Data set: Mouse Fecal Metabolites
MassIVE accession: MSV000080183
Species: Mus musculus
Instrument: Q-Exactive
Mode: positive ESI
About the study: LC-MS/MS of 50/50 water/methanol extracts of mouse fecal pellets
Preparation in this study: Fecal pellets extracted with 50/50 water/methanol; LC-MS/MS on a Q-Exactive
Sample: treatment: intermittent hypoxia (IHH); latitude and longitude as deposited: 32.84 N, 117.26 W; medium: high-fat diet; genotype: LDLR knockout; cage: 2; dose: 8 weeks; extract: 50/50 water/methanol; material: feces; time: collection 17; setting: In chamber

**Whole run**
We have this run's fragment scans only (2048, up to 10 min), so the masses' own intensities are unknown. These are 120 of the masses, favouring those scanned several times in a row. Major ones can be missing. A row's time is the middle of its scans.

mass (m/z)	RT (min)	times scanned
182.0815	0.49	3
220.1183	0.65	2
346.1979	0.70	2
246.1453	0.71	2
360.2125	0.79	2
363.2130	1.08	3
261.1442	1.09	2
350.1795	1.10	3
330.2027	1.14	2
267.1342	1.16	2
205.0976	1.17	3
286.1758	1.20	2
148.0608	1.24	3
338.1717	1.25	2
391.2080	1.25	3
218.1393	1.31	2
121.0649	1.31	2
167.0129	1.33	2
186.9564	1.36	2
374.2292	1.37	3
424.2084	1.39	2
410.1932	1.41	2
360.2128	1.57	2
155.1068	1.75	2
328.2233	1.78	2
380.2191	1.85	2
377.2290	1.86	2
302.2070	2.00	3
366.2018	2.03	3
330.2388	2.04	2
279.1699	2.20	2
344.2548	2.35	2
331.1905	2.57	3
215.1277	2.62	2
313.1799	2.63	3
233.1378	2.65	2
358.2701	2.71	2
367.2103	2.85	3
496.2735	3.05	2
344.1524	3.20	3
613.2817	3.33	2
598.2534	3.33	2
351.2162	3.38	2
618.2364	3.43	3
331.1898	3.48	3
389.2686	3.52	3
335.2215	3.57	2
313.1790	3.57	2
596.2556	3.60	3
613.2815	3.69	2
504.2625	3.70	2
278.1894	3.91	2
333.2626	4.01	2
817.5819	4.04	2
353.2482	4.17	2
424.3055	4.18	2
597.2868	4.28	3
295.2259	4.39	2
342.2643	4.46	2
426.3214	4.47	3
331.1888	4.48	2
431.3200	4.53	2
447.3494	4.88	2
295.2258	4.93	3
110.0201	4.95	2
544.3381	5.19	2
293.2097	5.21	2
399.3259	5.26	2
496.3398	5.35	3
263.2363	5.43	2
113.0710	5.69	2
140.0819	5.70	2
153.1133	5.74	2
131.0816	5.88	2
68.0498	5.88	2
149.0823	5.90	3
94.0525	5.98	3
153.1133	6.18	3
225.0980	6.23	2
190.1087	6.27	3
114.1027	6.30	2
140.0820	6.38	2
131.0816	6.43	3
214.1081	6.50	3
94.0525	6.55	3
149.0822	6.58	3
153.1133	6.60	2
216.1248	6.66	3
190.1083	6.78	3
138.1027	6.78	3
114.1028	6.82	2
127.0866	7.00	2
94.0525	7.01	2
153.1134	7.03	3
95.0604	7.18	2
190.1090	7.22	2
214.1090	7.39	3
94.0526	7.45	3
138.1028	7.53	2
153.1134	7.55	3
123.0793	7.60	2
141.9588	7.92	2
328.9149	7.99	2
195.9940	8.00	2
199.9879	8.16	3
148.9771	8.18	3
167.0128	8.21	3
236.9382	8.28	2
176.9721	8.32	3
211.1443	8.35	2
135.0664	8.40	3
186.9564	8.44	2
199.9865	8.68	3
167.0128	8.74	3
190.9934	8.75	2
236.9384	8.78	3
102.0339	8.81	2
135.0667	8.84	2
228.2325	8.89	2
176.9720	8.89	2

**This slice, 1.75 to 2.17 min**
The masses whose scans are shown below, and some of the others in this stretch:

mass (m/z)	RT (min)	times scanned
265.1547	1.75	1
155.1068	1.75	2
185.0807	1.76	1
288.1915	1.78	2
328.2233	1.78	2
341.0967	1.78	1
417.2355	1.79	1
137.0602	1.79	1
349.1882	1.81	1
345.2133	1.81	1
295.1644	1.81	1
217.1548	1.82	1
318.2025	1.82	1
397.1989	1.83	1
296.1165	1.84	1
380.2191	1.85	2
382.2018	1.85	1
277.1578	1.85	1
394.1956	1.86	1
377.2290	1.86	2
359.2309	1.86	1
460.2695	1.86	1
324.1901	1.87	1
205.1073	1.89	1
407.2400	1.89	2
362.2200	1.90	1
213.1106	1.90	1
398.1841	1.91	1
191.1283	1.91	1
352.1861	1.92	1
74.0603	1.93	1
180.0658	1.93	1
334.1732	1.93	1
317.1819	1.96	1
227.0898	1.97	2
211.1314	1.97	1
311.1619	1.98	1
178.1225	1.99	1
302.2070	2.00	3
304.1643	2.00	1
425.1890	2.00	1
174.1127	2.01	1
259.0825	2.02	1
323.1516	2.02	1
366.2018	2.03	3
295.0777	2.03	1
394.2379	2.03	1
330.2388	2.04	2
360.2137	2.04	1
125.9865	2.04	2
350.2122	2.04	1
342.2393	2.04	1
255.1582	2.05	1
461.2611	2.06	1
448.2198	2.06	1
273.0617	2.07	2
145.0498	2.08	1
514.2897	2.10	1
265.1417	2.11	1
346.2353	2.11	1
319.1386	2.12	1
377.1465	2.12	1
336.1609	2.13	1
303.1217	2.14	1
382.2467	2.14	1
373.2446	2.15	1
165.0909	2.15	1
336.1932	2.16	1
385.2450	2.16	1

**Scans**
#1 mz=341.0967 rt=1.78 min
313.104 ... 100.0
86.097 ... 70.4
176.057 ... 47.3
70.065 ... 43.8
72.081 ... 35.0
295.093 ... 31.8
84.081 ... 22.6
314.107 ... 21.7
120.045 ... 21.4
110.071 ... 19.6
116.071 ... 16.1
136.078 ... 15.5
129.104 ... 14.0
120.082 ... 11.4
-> Fragments: 313.104 C14H13N6O3+, 295.093 C14H11N6O2+, 176.057 C7H6N5O+. Ion C15H13N6O4+, likely [M+H]+ of C15H12N6O4; structure open.

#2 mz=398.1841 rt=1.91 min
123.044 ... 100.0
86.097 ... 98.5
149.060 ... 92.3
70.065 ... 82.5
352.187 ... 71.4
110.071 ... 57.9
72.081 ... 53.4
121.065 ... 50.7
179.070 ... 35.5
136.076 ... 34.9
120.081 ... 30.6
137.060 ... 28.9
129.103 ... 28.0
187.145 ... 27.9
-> Low-mass fragments fit 136.076 C8H10NO+, 120.081 C8H10N+, 86.097 C5H12N+, 72.081 C4H10N+, 70.065 C4H8N+. Commonly read as 136.076 (tyrosine immonium), 120.081 (phenylalanine immonium), 86.097 (leucine or isoleucine immonium), though other structures fit.

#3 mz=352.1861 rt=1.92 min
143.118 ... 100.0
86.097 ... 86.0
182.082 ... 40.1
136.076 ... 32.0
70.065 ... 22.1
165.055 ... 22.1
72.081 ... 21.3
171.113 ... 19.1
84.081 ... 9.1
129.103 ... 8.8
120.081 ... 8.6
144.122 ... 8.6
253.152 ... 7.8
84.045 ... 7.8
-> Assigned product ions: 182.082 C9H12NO3+, 165.055 C9H9O3+, 143.118 C7H15N2O+, 136.076 C8H10NO+, 86.097 C5H12N+, 70.065 C4H8N+. Ion C17H26N3O5+, likely [M+H]+ of C17H25N3O5; structure open. Confidence 0.99.
Possible structures for C17H25N3O5 [M+H]+ (probability):
Gly-Leu-Tyr, CC(C)CC(NC(=O)CN)C(=O)NC(Cc1ccc(O)cc1)C(=O)O (0.07)
Gly-Ile-Tyr, CCC(C)C(NC(=O)CN)C(=O)NC(Cc1ccc(O)cc1)C(=O)O (0.06)
Ile-Gly-Tyr, CCC(C)C(N)C(=O)NCC(=O)NC(Cc1ccc(O)cc1)C(=O)O (0.06)
Leu-Gly-Tyr, CC(C)CC(N)C(=O)NCC(=O)NC(Cc1ccc(O)cc1)C(=O)O (0.05)
something else (0.76)

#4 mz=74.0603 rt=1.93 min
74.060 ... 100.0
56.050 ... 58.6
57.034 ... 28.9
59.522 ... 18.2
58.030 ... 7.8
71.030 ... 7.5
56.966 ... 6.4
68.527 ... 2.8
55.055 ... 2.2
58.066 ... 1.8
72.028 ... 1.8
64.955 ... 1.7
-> Mass differences fit NH3 to 57.034, H2O to 56.050. Assigned product ions: 58.030 C2H4NO+, 57.034 C3H5O+, 56.050 C3H6N+. Ion C3H8NO+, likely [M+H]+ of C3H7NO; structure open. Confidence 0.99.
Possible structures for C3H7NO [M+H]+ (probability):
Aminoacetone, CC(=O)CN (0.27)
Propanamide, CCC(N)=O (0.04)
3-Aminopropanal, NCCC=O (0.03)
something else (0.66)

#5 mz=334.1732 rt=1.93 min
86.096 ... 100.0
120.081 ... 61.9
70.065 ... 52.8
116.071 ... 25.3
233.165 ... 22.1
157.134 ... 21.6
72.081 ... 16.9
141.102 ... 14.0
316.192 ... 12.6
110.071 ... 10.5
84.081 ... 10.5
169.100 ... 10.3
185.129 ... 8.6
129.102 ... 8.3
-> Elutes with scan 3, and together they fit one molecule, C17H25N3O5, as [M+H]+ there and [M+H-H2O]+ here. Going by this scan only: Low-mass fragments fit 120.081 C8H10N+, 116.071 C5H10NO2+, 86.096 C5H12N+, 72.081 C4H10N+, 70.065 C4H8N+. Commonly read as 120.081 (phenylalanine immonium), 86.096 (leucine or isoleucine immonium), 70.065 (proline immonium), though other structures fit.

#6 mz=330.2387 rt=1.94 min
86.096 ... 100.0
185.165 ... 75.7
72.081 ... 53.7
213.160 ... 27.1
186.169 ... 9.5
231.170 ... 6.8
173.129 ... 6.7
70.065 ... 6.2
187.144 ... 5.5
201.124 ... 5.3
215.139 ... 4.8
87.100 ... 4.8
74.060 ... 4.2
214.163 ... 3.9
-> Assigned ions: 213.160 C11H21N2O2+, 185.165 C10H21N2O+, 86.096 C5H12N+, 72.081 C4H10N+. Ion C16H32N3O4+, likely [M+H]+ of C16H31N3O4; structure open. Confidence 0.99.
Possible structures for C16H31N3O4 [M+H]+ (probability):
Leu-Val-Val, CC(C)CC(N)C(=O)NC(C(=O)NC(C(=O)O)C(C)C)C(C)C (0.11)
Ile-Val-Val, CCC(C)C(N)C(=O)NC(C(=O)NC(C(=O)O)C(C)C)C(C)C (0.05)
Val-Ile-Val, CCC(C)C(NC(=O)C(N)C(C)C)C(=O)NC(C(=O)O)C(C)C (0.05)
Val-Leu-Val, CC(C)CC(NC(=O)C(N)C(C)C)C(=O)NC(C(=O)O)C(C)C (0.03)
something else (0.76)

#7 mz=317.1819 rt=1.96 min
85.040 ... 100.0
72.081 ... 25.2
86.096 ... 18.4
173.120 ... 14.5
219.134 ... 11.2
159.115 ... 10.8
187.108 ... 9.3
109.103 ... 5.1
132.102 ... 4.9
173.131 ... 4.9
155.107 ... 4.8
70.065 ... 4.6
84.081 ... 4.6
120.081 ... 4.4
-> Fragment formulas: 219.134 C9H19N2O4+, 86.096 C5H12N+, 85.040 C3H5N2O+, 72.081 C4H10N+. Ion formula probably C13H25N4O5+. Confidence 0.54.

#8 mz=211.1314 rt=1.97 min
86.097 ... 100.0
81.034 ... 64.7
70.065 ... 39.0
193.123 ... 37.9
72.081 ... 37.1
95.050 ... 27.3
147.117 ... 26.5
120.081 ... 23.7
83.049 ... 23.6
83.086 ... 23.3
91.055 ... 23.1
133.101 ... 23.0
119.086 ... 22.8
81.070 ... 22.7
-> Low-mass fragments fit 147.117 C11H15+, 133.101 C10H13+, 86.097 C5H12N+, 83.086 C6H11+, 72.081 C4H10N+. Commonly read as 86.097 (leucine or isoleucine immonium), though other structures fit.

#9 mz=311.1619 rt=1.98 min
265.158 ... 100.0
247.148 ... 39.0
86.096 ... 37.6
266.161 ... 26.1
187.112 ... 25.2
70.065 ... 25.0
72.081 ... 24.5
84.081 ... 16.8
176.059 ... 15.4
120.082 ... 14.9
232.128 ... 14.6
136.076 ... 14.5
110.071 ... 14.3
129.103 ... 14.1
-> Low-mass fragments fit 136.076 C8H10NO+, 86.096 C5H12N+, 84.081 C5H10N+, 72.081 C4H10N+, 70.065 C4H8N+. Commonly read as 86.096 (leucine or isoleucine immonium), 84.081 (lysine or pipecolate immonium), 70.065 (proline immonium), though other structures fit.

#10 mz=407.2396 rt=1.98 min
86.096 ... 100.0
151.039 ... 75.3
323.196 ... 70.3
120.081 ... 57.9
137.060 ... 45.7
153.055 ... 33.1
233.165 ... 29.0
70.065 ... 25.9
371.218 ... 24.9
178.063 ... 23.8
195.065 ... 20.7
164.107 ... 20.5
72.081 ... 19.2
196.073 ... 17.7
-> Mass differences fit 2 H2O to 371.218. Low-mass fragments fit 120.081 C8H10N+, 86.096 C5H12N+, 72.081 C4H10N+, 70.065 C4H8N+. Commonly read as 120.081 (phenylalanine immonium), 86.096 (leucine or isoleucine immonium), 70.065 (proline immonium), though other structures fit.

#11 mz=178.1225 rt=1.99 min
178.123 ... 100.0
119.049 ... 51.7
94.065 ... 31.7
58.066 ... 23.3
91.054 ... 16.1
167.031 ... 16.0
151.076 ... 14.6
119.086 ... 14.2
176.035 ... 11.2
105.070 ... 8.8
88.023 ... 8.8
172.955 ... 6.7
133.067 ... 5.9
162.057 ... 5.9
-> Mass differences fit C3H9N to 119.049. Peaks explained: 119.049 C8H7O+, 94.065 C6H8N+, 58.066 C3H8N+. Ion C11H16NO+, likely [M+H]+ of C11H15NO; structure open. Confidence 0.82.

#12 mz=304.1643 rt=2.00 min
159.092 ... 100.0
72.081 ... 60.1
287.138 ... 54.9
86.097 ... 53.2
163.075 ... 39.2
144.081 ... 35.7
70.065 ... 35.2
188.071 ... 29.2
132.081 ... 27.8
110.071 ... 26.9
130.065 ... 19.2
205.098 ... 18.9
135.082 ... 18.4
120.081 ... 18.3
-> Mass differences fit NH3 to 287.138. Peaks explained: 287.138 C16H19N2O3+, 159.092 C10H11N2+, 86.097 C5H12N+, 72.081 C4H10N+. Likely Val-trp, CC(C)C(N)C(=O)NC(Cc1c[nH]c2ccccc12)C(=O)O or a close isomer (C16H21N3O3, [M+H]+). Confidence 0.71.

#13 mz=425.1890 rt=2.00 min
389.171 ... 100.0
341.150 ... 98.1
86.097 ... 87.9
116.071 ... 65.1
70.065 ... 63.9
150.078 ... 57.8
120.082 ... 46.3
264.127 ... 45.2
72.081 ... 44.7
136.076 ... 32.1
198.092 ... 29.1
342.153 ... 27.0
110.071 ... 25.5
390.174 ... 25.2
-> Fragments: 389.171 C20H25N2O6+, 341.150 C19H21N2O4+. Ion C20H29N2O8+, likely [M+H]+ of C20H28N2O8; structure open. Confidence 0.89. Class: Carboxylic acids and derivatives.
Possible structures for C20H28N2O8 [M+H]+ (probability):
O=C(CNC(Cc1ccccc1)C(=O)N1CCCC1C(=O)O)C(O)C(O)C(O)CO (in silico) (0.12)
O=C(O)C1CCCN1C(=O)C(Cc1ccccc1)NCC1(O)OC(CO)C(O)C1O (in silico) (0.04)
something else (0.84)

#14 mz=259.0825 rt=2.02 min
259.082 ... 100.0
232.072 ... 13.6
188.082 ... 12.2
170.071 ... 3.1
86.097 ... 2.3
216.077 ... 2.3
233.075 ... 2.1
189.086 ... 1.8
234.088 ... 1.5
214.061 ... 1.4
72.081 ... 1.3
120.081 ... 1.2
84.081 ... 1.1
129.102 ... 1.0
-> Mass differences fit HCN to 232.072, HNCO to 216.077, CH3NO to 214.061. Fragments: 232.072 C11H10N3O3+, 216.077 C11H10N3O2+, 188.082 C10H10N3O+, 170.071 C10H8N3+. Ion C12H11N4O3+, likely [M+H]+ of C12H10N4O3; structure open. Confidence 0.85. Class: Pteridines and derivatives.
Possible structures for C12H10N4O3 [M+H]+ (probability):
11-hydroxylumichrome, Cc1cc2nc3[nH]c(=O)[nH]c(=O)c3nc2cc1CO (0.17)
8-methoxy-7-methyl-1H-benzo[g]pteridine-2,4-dione, COc1cc2nc3[nH]c(=O)[nH]c(=O)c3nc2cc1C (0.04)
8-(hydroxymethyl)-7-methyl-1H-benzo[g]pteridine-2,4-dione, Cc1cc2nc3c(=O)[nH]c(=O)nc-3[nH]c2cc1CO (in silico) (0.03)
something else (0.76)

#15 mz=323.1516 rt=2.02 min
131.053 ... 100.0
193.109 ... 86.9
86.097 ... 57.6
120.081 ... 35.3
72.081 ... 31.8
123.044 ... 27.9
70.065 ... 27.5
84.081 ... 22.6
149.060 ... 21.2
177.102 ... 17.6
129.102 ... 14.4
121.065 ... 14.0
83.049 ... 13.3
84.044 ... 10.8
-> Low-mass fragments fit 120.081 C8H10N+, 86.097 C5H12N+, 84.081 C5H10N+, 72.081 C4H10N+, 70.065 C4H8N+. Commonly read as 120.081 (phenylalanine immonium), 86.097 (leucine or isoleucine immonium), 84.081 (lysine or pipecolate immonium), though other structures fit.

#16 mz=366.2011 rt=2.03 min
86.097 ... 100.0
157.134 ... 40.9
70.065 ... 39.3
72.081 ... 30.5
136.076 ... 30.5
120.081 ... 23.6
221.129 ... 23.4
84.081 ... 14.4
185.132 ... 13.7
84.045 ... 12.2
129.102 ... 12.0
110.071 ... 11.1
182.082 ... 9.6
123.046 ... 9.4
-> Assigned ions: 157.134 C8H17N2O+, 86.097 C5H12N+. Tentatively Leu-Ala-Tyr, CC(C)CC(N)C(=O)NC(C)C(=O)NC(Cc1ccc(O)cc1)C(=O)O or a related isomer (C18H27N3O5, [M+H]+). Confidence 0.51. Class: Polypeptides.

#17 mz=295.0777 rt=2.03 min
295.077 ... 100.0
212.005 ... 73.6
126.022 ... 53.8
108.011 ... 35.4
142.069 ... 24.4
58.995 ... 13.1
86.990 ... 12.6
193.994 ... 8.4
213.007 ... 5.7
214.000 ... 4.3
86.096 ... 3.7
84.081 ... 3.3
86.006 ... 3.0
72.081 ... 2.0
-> Ion C10H19N2O4S2+, likely [M+H]+ of C10H18N2O4S2; structure open. Confidence 0.81. Class: Carboxylic acids and derivatives.
Possible structures for C10H18N2O4S2 [M+H]+ (probability):
CCC(C)C1=NC(C(=O)NCCS(=O)(=O)O)CS1 (0.48)
something else (0.52)

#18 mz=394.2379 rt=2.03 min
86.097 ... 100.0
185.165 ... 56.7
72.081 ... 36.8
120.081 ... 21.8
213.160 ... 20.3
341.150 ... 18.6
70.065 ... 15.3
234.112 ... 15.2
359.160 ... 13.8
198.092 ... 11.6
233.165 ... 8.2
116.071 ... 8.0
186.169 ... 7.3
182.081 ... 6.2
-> Low-mass fragments fit 120.081 C8H10N+, 116.071 C5H10NO2+, 86.097 C5H12N+, 72.081 C4H10N+, 70.065 C4H8N+. Commonly read as 120.081 (phenylalanine immonium), 86.097 (leucine or isoleucine immonium), 70.065 (proline immonium), though other structures fit.

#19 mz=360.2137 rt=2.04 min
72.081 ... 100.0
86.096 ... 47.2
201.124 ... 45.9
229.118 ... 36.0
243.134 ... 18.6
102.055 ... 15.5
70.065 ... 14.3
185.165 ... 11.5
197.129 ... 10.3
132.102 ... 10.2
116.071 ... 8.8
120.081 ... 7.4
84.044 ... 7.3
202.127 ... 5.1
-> Fragments: 243.134 C11H19N2O4+, 229.118 C10H17N2O4+, 201.124 C9H17N2O3+, 102.055 C4H8NO2+, 86.096 C5H12N+, 72.081 C4H10N+. Ion C16H30N3O6+, likely [M+H]+ of C16H29N3O6; structure open. Confidence 0.99.
Possible structures for C16H29N3O6 [M+H]+ (probability):
Val-Glu-Ile, CCC(C)C(NC(=O)C(CCC(=O)O)NC(=O)C(N)C(C)C)C(=O)O (0.07)
Glu-Val-Ile, CCC(C)C(NC(=O)C(NC(=O)C(N)CCC(=O)O)C(C)C)C(=O)O (0.03)
something else (0.90)

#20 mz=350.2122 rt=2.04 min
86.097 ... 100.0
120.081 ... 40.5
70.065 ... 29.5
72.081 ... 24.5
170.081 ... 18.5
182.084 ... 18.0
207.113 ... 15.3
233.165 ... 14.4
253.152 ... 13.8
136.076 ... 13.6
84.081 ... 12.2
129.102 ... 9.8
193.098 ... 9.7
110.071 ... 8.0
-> Low-mass fragments fit 120.081 C8H10N+, 86.097 C5H12N+, 84.081 C5H10N+, 72.081 C4H10N+, 70.065 C4H8N+. Commonly read as 120.081 (phenylalanine immonium), 86.097 (leucine or isoleucine immonium), 70.065 (proline immonium), though other structures fit.

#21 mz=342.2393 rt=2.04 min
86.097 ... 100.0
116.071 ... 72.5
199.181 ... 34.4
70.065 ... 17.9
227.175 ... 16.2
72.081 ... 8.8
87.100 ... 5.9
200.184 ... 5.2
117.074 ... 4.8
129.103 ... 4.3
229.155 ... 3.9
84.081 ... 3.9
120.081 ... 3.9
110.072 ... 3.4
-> Fragment formulas: 227.175 C12H23N2O2+, 199.181 C11H23N2O+, 116.071 C5H10NO2+, 86.097 C5H12N+, 72.081 C4H10N+, 70.065 C4H8N+. Tentatively Ile-Ile-Pro, CCC(C)C(N)C(=O)NC(C(=O)N1CCCC1C(=O)O)C(C)CC or a related isomer (C17H31N3O4, [M+H]+). Confidence 0.52. Class: Carboxylic acids and derivatives.
Possible structures for C17H31N3O4 [M+H]+ (probability):
Ile-Ile-Pro, CCC(C)C(N)C(=O)NC(C(=O)N1CCCC1C(=O)O)C(C)CC (0.25)
Ile-Leu-Pro, CCC(C)C(N)C(=O)NC(CC(C)C)C(=O)N1CCCC1C(=O)O (0.08)
Leu-Ile-Pro, CCC(C)C(NC(=O)C(N)CC(C)C)C(=O)N1CCCC1C(=O)O (0.05)
Leu-Leu-Pro, CC(C)CC(N)C(=O)NC(CC(C)C)C(=O)N1CCCC1C(=O)O (0.05)
something else (0.57)

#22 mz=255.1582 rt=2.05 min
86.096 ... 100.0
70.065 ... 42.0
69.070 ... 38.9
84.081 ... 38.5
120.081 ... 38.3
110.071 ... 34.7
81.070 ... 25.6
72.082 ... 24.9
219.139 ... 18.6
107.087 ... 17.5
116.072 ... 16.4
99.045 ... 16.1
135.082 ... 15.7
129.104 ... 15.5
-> Low-mass fragments fit 120.081 C8H10N+, 86.096 C5H12N+, 84.081 C5H10N+, 70.065 C4H8N+, 69.070 C5H9+. Commonly read as 120.081 (phenylalanine immonium), 86.096 (leucine or isoleucine immonium), 84.081 (lysine or pipecolate immonium), though other structures fit.

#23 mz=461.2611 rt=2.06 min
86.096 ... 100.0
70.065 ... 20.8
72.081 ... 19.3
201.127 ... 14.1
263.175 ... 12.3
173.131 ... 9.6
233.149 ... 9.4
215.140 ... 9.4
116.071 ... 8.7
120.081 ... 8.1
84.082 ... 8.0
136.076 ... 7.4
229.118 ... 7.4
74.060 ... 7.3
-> Ion C20H37N4O8+, likely [M+H]+ of C20H36N4O8; structure open. This scan alone may not settle the call. Confidence 0.87.

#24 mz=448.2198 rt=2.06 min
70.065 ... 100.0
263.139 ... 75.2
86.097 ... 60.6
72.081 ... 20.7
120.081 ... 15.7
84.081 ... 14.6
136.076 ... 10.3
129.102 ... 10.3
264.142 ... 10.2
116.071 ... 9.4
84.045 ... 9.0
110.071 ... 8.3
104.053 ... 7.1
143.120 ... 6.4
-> Peaks explained: 263.139 C14H19N2O3+, 70.065 C4H8N+. Ion formula probably C21H30N5O6+. Confidence 0.56.

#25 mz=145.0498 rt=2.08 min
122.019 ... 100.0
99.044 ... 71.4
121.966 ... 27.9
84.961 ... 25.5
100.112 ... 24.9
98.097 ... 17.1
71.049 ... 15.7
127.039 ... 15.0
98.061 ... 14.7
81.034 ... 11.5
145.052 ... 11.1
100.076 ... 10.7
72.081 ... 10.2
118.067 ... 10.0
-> Mass differences fit H2O to 127.039, CH2O2 to 99.044, CH2O2 + H2O to 81.034, C2H2O3 to 71.049. Fragment formulas: 99.044 C5H7O2+, 71.049 C4H7O+. The ion is C6H9O4+. Some main peaks are unassigned, so the spectrum may be mixed.

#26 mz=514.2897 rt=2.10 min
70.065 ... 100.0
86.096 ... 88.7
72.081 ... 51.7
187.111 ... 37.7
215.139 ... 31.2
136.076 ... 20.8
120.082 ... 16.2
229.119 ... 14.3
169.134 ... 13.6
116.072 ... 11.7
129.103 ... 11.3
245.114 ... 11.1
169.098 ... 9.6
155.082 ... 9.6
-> Ion formula probably C23H40N5O8+. This scan alone may not settle the call. Confidence 0.72.

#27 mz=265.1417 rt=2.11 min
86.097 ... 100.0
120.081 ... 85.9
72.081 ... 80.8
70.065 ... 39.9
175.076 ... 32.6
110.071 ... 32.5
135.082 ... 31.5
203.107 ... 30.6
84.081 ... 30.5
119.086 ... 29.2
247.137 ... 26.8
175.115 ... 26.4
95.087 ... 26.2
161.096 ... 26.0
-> Low-mass fragments fit 120.081 C8H10N+, 86.097 C5H12N+, 84.081 C5H10N+, 72.081 C4H10N+, 70.065 C4H8N+. Commonly read as 120.081 (phenylalanine immonium), 86.097 (leucine or isoleucine immonium), 84.081 (lysine or pipecolate immonium), though other structures fit.

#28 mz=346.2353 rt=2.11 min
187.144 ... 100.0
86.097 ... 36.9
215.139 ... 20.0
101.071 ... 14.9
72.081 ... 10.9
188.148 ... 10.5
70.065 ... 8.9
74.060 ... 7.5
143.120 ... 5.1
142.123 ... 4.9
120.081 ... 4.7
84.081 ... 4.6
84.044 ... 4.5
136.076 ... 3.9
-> Assigned product ions: 215.139 C10H19N2O3+, 187.144 C9H19N2O2+, 86.097 C5H12N+. Ion C16H32N3O5+, likely [M+H]+ of C16H31N3O5; structure open. Confidence 0.96. Class: Polypeptides.
Possible structures for C16H31N3O5 [M+H]+ (probability):
Thr-Ile-Ile, CCC(C)C(NC(=O)C(NC(=O)C(N)C(C)O)C(C)CC)C(=O)O (0.13)
Thr-Ile-Leu, CCC(C)C(NC(=O)C(N)C(C)O)C(=O)NC(CC(C)C)C(=O)O (0.07)
Thr-Leu-Ile, CCC(C)C(NC(=O)C(CC(C)C)NC(=O)C(N)C(C)O)C(=O)O (0.05)
something else (0.75)

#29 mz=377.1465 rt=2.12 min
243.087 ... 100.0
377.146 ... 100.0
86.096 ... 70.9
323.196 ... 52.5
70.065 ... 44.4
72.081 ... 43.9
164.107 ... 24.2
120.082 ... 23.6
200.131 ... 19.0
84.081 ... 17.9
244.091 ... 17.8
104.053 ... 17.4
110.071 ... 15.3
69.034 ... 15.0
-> Assigned product ions: 164.107 C10H14NO+, 86.096 C5H12N+, 72.081 C4H10N+, 70.065 C4H8N+. [M+H]+ of C17H20N4O6, probably Riboflavin, Cc1cc2nc3c(=O)[nH]c(=O)nc-3n(CC(O)C(O)C(O)CO)c2cc1C. Confidence 0.80. Class: Pteridines and derivatives.
Possible structures for C17H20N4O6 [M+H]+ (probability):
Riboflavin, Cc1cc2nc3c(=O)[nH]c(=O)nc-3n(CC(O)C(O)C(O)CO)c2cc1C (0.80)
Cc1cc2nc3[nH]c(=O)n(CC(O)C(O)C(O)CO)c(=O)c3nc2cc1C (0.04)
something else (0.16)

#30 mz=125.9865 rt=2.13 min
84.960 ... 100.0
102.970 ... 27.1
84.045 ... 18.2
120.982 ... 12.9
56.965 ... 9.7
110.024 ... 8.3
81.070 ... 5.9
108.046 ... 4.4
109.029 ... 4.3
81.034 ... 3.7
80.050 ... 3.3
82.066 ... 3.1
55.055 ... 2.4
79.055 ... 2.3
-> Likely calcium adduct ion: CaC3H4NO2+. Confidence 0.65.

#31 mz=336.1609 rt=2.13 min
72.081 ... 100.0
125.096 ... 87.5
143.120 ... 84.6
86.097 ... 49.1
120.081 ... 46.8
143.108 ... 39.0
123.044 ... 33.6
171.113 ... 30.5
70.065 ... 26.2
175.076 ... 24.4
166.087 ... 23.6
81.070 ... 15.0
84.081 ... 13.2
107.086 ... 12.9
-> Low-mass fragments fit 120.081 C8H10N+, 86.097 C5H12N+, 81.070 C6H9+, 72.081 C4H10N+, 70.065 C4H8N+. Commonly read as 120.081 (phenylalanine immonium), 86.097 (leucine or isoleucine immonium), 70.065 (proline immonium), though other structures fit.

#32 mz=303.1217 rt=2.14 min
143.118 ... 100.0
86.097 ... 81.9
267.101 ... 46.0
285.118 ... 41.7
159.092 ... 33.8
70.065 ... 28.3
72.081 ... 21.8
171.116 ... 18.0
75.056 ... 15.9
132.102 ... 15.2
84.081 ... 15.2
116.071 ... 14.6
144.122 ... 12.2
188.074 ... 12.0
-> Mass differences fit 2 H2O to 267.101. Low-mass fragments fit 159.092 C10H11N2+, 86.097 C5H12N+, 75.056 C2H7N2O+, 72.081 C4H10N+, 70.065 C4H8N+. Commonly read as 159.092 (tryptophan immonium), 86.097 (leucine or isoleucine immonium), 70.065 (proline immonium), though other structures fit.

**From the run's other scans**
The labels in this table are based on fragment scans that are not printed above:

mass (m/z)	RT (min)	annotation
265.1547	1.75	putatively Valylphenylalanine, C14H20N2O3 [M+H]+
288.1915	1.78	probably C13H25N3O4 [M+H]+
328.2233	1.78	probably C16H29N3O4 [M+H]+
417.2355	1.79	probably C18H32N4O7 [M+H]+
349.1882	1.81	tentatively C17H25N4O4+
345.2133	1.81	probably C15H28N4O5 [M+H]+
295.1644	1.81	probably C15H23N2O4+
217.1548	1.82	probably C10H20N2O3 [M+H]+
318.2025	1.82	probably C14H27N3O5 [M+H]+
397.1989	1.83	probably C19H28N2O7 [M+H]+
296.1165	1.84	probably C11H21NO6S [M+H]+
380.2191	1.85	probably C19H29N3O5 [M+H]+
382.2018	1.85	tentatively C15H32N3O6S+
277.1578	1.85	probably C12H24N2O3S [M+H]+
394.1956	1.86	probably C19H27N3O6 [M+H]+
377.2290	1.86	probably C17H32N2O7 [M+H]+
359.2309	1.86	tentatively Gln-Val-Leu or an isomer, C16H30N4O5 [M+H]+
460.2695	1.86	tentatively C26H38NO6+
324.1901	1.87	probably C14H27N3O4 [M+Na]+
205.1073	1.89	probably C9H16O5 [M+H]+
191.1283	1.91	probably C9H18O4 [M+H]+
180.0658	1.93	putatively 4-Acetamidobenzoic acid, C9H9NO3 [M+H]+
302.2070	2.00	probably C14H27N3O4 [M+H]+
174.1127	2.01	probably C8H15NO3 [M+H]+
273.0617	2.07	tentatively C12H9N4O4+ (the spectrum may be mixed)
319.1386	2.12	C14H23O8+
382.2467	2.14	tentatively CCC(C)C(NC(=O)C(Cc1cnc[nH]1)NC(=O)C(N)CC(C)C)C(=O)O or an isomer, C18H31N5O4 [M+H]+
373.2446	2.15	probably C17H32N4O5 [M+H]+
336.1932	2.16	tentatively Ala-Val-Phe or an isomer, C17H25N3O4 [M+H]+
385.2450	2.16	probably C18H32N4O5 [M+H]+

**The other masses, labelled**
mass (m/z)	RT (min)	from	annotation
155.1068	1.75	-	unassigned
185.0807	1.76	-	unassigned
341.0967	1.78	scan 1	probably C15H12N6O4 [M+H]+
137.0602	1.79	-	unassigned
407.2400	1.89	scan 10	unassigned
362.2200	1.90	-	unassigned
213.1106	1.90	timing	probably [M+Na]+ of the molecule that gives 191.1283 (C9H18O4)
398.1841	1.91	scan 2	unassigned
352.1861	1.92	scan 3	probably C17H25N3O5 [M+H]+
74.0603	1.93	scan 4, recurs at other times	probably C3H7NO [M+H]+ (perhaps background, or a peak's tail)
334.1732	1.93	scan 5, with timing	probably [M+H-H2O]+ of the molecule that gives 352.1861 (C17H25N3O5)
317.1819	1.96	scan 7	tentatively C13H25N4O5+
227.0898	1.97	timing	probably [M+Na]+ of the molecule that gives 205.1073 (C9H16O5)
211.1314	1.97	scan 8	unassigned
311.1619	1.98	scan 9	unassigned
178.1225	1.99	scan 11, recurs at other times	probably C11H15NO [M+H]+ (perhaps background, or a peak's tail)
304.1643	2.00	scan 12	likely Val-trp or an isomer, C16H21N3O3 [M+H]+
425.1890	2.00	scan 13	probably C20H28N2O8 [M+H]+
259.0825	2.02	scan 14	probably C12H10N4O3 [M+H]+
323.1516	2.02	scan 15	unassigned
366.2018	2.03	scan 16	tentatively Leu-Ala-Tyr or an isomer, C18H27N3O5 [M+H]+
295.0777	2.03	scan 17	probably C10H18N2O4S2 [M+H]+
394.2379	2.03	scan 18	unassigned
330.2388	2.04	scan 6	probably C16H31N3O4 [M+H]+
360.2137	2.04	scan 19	probably C16H29N3O6 [M+H]+
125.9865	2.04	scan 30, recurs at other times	probably a calcium adduct ion (perhaps background, or a peak's tail)
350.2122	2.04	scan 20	unassigned
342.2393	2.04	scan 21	tentatively Ile-Ile-Pro or an isomer, C17H31N3O4 [M+H]+
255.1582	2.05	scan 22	unassigned
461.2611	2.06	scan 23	probably C20H36N4O8 [M+H]+
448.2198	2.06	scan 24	tentatively C21H30N5O6+
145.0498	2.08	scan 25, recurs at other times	probably C6H9O4+ (the spectrum may be mixed) (perhaps background, or a peak's tail)
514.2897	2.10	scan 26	tentatively C23H40N5O8+
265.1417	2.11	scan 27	unassigned
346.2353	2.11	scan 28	probably C16H31N3O5 [M+H]+
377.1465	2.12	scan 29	likely Riboflavin, C17H20N4O6 [M+H]+
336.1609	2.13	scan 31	unassigned
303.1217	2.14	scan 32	unassigned
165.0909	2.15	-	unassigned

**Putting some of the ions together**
- At 1.89 min, 2 masses probably come from one molecule, C9H16O5: 205.1073 [M+H]+ and 227.0898 [M+Na]+.
- At 1.91 min, 2 masses probably come from one molecule, C9H18O4: 191.1283 [M+H]+ and 213.1106 [M+Na]+.
- At 1.92 min, 2 masses probably come from one molecule, C17H25N3O5: 352.1861 [M+H]+ and 334.1732 [M+H-H2O]+.